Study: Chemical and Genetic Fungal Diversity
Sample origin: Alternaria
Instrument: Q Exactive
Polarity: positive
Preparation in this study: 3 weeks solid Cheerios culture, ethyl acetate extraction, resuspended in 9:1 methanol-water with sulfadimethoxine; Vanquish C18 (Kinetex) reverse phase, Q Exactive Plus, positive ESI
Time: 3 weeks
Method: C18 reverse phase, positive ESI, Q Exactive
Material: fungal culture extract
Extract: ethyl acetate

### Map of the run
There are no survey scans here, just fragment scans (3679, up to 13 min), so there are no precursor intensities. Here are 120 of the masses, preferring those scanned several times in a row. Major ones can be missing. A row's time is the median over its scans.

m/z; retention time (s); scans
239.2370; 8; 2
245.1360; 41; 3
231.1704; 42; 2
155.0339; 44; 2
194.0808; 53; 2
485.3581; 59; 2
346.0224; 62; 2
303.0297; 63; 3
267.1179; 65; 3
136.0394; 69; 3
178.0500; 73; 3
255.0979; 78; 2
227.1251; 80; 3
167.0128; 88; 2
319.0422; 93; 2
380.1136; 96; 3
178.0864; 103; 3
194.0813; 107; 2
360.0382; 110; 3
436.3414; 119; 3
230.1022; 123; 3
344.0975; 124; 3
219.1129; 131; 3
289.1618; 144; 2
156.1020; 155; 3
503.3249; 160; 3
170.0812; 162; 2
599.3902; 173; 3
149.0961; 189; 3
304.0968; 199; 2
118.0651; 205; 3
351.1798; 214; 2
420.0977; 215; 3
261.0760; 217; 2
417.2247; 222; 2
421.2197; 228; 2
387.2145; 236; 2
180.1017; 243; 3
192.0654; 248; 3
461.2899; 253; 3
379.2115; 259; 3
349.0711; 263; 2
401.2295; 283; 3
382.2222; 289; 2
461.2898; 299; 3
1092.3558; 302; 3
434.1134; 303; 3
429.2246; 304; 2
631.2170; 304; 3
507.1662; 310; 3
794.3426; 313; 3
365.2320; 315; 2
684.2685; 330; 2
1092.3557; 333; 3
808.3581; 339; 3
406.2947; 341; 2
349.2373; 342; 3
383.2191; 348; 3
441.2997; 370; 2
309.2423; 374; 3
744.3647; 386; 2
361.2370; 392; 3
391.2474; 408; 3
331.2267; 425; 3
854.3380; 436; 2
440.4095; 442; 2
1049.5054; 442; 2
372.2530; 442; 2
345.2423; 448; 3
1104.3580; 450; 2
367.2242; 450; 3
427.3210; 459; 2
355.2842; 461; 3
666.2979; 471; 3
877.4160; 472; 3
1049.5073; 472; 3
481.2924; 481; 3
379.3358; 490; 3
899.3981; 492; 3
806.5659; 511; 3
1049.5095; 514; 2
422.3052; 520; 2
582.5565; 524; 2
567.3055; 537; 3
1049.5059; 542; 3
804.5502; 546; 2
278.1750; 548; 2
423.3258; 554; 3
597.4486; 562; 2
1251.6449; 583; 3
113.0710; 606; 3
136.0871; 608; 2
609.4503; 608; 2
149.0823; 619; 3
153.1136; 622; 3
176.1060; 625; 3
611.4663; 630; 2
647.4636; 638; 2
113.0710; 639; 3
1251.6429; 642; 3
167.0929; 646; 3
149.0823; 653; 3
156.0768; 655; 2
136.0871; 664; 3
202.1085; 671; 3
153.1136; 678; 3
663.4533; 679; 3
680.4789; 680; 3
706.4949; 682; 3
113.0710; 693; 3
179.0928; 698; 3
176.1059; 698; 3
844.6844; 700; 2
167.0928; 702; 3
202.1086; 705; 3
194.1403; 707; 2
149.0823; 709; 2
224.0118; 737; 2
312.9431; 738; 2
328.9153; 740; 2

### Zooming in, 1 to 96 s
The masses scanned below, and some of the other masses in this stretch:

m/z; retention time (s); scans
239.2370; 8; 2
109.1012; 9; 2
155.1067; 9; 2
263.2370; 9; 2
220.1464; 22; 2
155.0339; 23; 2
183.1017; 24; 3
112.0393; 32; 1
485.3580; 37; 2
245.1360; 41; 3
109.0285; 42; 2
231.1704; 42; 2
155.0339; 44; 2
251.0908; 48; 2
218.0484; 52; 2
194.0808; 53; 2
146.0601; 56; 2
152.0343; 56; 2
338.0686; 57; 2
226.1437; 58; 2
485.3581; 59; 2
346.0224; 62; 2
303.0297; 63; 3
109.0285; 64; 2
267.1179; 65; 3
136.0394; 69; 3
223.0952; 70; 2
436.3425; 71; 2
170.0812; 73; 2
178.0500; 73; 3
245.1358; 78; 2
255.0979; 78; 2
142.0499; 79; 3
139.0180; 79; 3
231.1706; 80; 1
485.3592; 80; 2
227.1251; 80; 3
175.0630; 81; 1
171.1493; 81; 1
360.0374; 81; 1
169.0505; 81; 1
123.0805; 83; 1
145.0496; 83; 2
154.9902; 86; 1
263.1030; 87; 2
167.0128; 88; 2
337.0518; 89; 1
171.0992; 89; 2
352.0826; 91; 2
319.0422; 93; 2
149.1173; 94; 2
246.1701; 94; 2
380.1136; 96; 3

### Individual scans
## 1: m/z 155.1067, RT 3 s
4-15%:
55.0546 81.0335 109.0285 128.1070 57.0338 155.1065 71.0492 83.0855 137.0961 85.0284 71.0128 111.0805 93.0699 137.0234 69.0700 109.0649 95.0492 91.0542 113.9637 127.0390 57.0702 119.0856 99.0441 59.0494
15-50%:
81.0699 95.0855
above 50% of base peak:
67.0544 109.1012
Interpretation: C9H15O2+; most likely C9H14O2 as [M+H]+. No structure assigned. Estimated probability 0.83.
Peak assignments: m/z 155.1065 C9H15O2+ (precursor); m/z 137.0961 C9H13O+; m/z 119.0856 C9H11+; m/z 111.0805 C7H11O+; m/z 109.1012 C8H13+; m/z 109.0649 C7H9O+; m/z 99.0441 C5H7O2+; m/z 95.0855 C7H11+; m/z 95.0492 C6H7O+; m/z 93.0699 C7H9+; m/z 91.0542 C7H7+; m/z 85.0284 C4H5O2+; m/z 83.0855 C6H11+; m/z 81.0699 C6H9+; m/z 81.0335 C5H5O+; m/z 71.0492 C4H7O+; m/z 71.0128 C3H3O2+; m/z 69.0700 C5H9+; m/z 67.0544 C5H7+; m/z 59.0494 C3H7O+; m/z 57.0702 C4H9+; m/z 57.0338 C3H5O+; m/z 55.0546 C4H7+

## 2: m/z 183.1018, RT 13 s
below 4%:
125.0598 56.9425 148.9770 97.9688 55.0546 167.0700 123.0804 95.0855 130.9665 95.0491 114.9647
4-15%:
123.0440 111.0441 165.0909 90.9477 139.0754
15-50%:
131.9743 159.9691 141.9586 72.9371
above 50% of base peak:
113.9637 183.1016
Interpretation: Likely inorganic or metal-containing ion. Estimated probability 0.80.

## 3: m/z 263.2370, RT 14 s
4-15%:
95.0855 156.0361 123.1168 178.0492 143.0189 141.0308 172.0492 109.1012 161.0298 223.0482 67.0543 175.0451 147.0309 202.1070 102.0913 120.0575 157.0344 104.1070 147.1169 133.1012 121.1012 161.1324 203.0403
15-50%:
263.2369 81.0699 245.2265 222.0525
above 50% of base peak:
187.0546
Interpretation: Composition C18H31O+; not identified further. A better scan would help confirm this. Much of the strong signal is not assigned to this ion.

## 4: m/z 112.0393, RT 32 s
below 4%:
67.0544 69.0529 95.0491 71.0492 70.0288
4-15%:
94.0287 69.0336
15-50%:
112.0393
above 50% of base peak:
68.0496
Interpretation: Composition C5H6NO2+; not identified further. Estimated probability 1.00.
Peak assignments: m/z 112.0393 C5H6NO2+ (precursor); m/z 94.0287 C5H4NO+; m/z 69.0336 C4H5O+; m/z 68.0496 C4H6N+

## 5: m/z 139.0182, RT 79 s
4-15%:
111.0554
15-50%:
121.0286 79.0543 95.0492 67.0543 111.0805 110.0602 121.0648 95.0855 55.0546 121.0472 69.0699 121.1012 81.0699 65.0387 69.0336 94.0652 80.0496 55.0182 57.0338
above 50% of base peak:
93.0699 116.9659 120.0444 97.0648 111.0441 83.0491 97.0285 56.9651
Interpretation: Small ions: 65.0387 C5H5+.

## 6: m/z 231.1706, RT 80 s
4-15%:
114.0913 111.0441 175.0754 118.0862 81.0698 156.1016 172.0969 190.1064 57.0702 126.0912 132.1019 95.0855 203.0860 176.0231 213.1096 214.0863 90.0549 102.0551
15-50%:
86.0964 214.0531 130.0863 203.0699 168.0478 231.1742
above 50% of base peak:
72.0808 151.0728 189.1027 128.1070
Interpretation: Tentatively H-Ile-Val-OH, CCC(C)C(N)C(=O)NC(C(=O)O)C(C)C or a related isomer (C11H22N2O3, [M+H]+). Estimated probability 0.59. Class: Carboxylic acids and derivatives.
Peak assignments: m/z 172.0969 C8H14NO3+; m/z 156.1016 C8H14NO2+; m/z 132.1019 C6H14NO2+; m/z 130.0863 C6H12NO2+; m/z 128.1070 C7H14NO+; m/z 126.0912 C7H12NO+; m/z 118.0862 C5H12NO2+; m/z 114.0913 C6H12NO+; m/z 111.0441 C6H7O2+; m/z 102.0551 C4H8NO2+; m/z 95.0855 C7H11+; m/z 90.0549 C3H8NO2+; m/z 86.0964 C5H12N+; m/z 81.0698 C6H9+; m/z 72.0808 C4H10N+; m/z 57.0702 C4H9+

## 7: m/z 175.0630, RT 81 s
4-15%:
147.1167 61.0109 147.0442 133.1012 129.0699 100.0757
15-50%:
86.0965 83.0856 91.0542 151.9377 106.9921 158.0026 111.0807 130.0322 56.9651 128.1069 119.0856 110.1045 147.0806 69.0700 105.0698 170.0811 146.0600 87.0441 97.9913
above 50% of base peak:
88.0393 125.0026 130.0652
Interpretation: Small ions: 130.0652 C9H8N+, 129.0699 C10H9+, 111.0807 C7H11O+, 105.0698 C8H9+, 100.0757 C5H10NO+, 86.0965 C5H12N+, 83.0856 C6H11+, 69.0700 C5H9+. Possible markers: 130.0652 (indole methylene), 86.0965 (leucine or isoleucine immonium).

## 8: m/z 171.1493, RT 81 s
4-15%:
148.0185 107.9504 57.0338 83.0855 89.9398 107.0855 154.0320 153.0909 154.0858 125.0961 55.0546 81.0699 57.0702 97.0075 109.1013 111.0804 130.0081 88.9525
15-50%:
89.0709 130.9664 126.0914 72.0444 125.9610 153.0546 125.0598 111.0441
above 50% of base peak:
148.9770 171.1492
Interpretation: Best ion formula, uncertain: C9H19N2O+. Much of the strong signal is not assigned to this ion.

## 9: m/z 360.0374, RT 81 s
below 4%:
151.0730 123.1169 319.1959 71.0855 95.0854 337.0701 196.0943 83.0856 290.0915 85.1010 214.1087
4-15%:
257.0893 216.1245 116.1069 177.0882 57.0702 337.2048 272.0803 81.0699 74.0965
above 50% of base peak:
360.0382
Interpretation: Small ions: 123.1169 C9H15+, 116.1069 C6H14NO+, 95.0854 C7H11+, 85.1010 C6H13+, 83.0856 C6H11+, 81.0699 C6H9+, 74.0965 C4H12N+, 71.0855 C5H11+, 57.0702 C4H9+.

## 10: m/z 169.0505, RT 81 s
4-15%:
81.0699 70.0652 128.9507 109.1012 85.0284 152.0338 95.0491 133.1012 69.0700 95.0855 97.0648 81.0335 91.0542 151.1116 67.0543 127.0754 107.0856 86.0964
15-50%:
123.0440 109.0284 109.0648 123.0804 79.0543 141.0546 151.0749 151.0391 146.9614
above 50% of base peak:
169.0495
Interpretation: Neutral losses: H2O to 151.0391, CO to 141.0546, CH2O2 to 123.0440, C2H4O2 to 109.0284. Small ions: 141.0546 C7H9O3+, 123.0440 C7H7O2+, 109.0648 C7H9O+, 109.0284 C6H5O2+, 97.0648 C6H9O+, 95.0491 C6H7O+, 91.0542 C7H7+, 85.0284 C4H5O2+, 81.0699 C6H9+, 81.0335 C5H5O+, 79.0543 C6H7+, 67.0543 C5H7+. Possible markers: 91.0542 (benzyl or tropylium).

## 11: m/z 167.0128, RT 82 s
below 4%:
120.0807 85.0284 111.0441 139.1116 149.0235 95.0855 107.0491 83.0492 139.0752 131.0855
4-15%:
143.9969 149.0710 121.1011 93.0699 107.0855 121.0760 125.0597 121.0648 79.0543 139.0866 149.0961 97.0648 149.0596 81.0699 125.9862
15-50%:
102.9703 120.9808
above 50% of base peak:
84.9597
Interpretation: Likely inorganic or metal-containing ion. Estimated probability 0.80.

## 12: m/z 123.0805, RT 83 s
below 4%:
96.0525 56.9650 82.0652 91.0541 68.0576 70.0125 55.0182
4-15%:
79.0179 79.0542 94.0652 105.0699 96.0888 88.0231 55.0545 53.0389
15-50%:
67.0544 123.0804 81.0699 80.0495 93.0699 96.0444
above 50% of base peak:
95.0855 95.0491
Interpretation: C8H11O+; most likely C8H10O as [M+H]+. No structure assigned. Estimated probability 0.85.
Peak assignments: m/z 123.0804 C8H11O+ (precursor); m/z 105.0699 C8H9+; m/z 95.0855 C7H11+; m/z 95.0491 C6H7O+; m/z 93.0699 C7H9+; m/z 81.0699 C6H9+; m/z 79.0542 C6H7+; m/z 79.0179 C5H3O+; m/z 67.0544 C5H7+; m/z 55.0545 C4H7+; m/z 53.0389 C4H5+

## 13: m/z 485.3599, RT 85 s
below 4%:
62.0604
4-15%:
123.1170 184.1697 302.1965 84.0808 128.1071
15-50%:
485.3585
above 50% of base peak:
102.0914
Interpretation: [M+H]+ of C26H48N2O6, probably CC1(C)CC(OC(=O)CCC(=O)OC2CC(C)(C)N(CCO)C(C)(C)C2)CC(C)(C)N1CCO. Estimated probability 0.72. Class: Piperidines.
Peak assignments: m/z 485.3585 C26H49N2O6+ (precursor); m/z 302.1965 C15H28NO5+; m/z 184.1697 C11H22NO+; m/z 128.1071 C7H14NO+; m/z 123.1170 C9H15+; m/z 102.0914 C5H12NO+; m/z 84.0808 C5H10N+ tetrahydropyridinium (piperidine type)
Possible structures for C26H48N2O6 [M+H]+ (probability): CC1(C)CC(OC(=O)CCC(=O)OC2CC(C)(C)N(CCO)C(C)(C)C2)CC(C)(C)N1CCO, p=0.72; CCON1C(C)(C)CC(OC(=O)CCC(=O)OC2CC(C)(C)N(OCC)C(C)(C)C2)CC1(C)C, p=0.04; not listed, p=0.24

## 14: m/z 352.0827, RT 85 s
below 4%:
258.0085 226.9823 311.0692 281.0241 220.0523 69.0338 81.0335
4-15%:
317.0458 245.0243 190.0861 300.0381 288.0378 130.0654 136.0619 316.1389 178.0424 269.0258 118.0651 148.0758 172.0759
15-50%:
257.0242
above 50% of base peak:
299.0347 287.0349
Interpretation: [M+NH4]+ of C13H16Cl2N2O4; best candidate, uncertain: CC(=O)Nc1ccc(C(O)C(CO)NC(=O)C(Cl)Cl)cc1. Estimated probability 0.67. Class: Benzene and substituted derivatives.
Peak assignments: m/z 317.0458 C13H15Cl2N2O3+; m/z 299.0347 C13H13Cl2N2O2+; m/z 287.0349 C12H13Cl2N2O2+; m/z 257.0242 C11H11Cl2N2O+; m/z 245.0243 C10H11Cl2N2O+; m/z 190.0861 C11H12NO2+; m/z 178.0424 C10H9ClN+; m/z 172.0759 C11H10NO+; m/z 148.0758 C9H10NO+; m/z 130.0654 C9H8N+; m/z 118.0651 C8H8N+
Possible structures for C13H16Cl2N2O4 [M+NH4]+ (probability): CC(=O)Nc1ccc(C(O)C(CO)NC(=O)C(Cl)Cl)cc1, p=0.67; CC(=O)Nc1cccc(C(O)C(CO)NC(=O)C(Cl)Cl)c1 (in silico), p=0.03; not listed, p=0.30

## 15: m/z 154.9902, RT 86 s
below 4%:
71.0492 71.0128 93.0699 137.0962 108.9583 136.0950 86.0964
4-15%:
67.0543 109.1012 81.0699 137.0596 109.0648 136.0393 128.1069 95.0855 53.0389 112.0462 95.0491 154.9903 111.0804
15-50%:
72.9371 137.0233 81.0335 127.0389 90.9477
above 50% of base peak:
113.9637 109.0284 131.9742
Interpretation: Likely iron adduct ion: FeC4H7N2O+. Estimated probability 0.93.

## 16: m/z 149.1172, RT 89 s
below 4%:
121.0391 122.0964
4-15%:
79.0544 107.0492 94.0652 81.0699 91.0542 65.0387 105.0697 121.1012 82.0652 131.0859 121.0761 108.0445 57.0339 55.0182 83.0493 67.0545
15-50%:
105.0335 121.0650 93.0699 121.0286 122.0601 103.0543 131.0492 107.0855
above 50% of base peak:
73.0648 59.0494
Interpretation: C7H17O3+; most likely C7H16O3 as [M+H]+. No structure assigned.

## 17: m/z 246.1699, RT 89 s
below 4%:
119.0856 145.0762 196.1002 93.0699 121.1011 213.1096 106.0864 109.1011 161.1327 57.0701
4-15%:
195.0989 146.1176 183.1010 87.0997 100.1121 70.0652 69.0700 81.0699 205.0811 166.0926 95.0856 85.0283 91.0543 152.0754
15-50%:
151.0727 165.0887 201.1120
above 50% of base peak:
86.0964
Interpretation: Composition C12H24NO4+; not identified further. A better scan would help confirm this. Estimated probability 0.95.
Peak assignments: m/z 201.1120 C10H17O4+; m/z 183.1010 C10H15O3+; m/z 95.0856 C7H11+; m/z 91.0543 C7H7+; m/z 85.0283 C4H5O2+; m/z 81.0699 C6H9+; m/z 69.0700 C5H9+

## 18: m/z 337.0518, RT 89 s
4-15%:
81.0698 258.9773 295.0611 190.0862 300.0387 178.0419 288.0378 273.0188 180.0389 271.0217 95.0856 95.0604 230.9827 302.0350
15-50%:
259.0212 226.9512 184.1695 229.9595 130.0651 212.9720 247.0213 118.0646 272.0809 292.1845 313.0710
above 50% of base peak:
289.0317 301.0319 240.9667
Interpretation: Likely metal adduct ion. Estimated probability 0.60.

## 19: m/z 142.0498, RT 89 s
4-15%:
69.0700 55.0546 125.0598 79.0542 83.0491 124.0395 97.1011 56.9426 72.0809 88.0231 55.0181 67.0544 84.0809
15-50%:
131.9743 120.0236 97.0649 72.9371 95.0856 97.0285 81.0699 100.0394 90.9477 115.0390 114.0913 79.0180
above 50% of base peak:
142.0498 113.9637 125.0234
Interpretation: Composition C6H8NO3+; not identified further. A better scan would help confirm this.

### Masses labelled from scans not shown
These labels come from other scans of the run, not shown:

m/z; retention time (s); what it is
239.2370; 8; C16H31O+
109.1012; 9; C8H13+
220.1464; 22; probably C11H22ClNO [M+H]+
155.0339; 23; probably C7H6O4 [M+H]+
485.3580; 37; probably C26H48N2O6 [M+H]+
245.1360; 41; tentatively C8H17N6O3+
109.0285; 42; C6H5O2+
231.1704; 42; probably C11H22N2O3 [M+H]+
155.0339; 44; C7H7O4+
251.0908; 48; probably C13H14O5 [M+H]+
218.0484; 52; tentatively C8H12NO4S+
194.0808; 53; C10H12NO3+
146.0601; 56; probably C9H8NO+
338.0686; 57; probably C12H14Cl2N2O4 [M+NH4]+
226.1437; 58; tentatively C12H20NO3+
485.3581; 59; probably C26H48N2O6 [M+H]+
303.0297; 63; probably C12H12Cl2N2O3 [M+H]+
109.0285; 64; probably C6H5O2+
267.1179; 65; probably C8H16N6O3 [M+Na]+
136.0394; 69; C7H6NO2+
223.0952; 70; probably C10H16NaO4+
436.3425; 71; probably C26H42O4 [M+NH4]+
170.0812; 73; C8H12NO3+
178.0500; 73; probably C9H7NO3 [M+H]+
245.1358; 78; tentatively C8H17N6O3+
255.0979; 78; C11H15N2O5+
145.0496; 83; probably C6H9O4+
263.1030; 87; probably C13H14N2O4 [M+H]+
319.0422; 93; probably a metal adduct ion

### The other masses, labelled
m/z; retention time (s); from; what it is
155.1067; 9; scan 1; probably C9H14O2 [M+H]+
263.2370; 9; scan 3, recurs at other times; probably C18H31O+ (the spectrum may be mixed) (perhaps background, or a peak's tail)
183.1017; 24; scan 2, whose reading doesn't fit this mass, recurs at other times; unknown (perhaps background, or a peak's tail)
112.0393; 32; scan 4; C5H6NO2+
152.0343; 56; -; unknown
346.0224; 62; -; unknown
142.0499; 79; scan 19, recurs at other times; probably C6H8NO3+ (perhaps background, or a peak's tail)
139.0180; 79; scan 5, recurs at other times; unknown (perhaps background, or a peak's tail)
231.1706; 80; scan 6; tentatively H-Ile-Val-OH or an isomer, C11H22N2O3 [M+H]+
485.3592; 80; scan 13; likely CC1(C)CC(OC(=O)CCC(=O)OC2CC(C)(C)N(CCO)C(C)(C)C2)CC(C)(C)N1CCO, C26H48N2O6 [M+H]+, usually a lab contaminant
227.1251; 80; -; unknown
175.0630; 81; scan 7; unknown
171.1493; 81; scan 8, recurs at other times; tentatively C9H19N2O+ (the spectrum may be mixed) (perhaps background, or a peak's tail)
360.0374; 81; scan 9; unknown
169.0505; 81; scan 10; unknown
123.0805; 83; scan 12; probably C8H10O [M+H]+
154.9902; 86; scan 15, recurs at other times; probably an iron adduct ion (perhaps background, or a peak's tail)
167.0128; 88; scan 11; probably an inorganic or metal-containing ion
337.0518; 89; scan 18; probably a metal adduct ion
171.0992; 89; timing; probably [M+Na]+ of the molecule that gives 149.1173 (C7H16O3)
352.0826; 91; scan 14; tentatively CC(=O)Nc1ccc(C(O)C(CO)NC(=O)C(Cl)Cl)cc1, C13H16Cl2N2O4 [M+NH4]+
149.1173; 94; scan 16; probably C7H16O3 [M+H]+
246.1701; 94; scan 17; probably C12H24NO4+
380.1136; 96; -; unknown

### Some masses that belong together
- At 94 s, 2 masses probably come from one molecule, C7H16O3: 149.1173 [M+H]+ and 171.0992 [M+Na]+.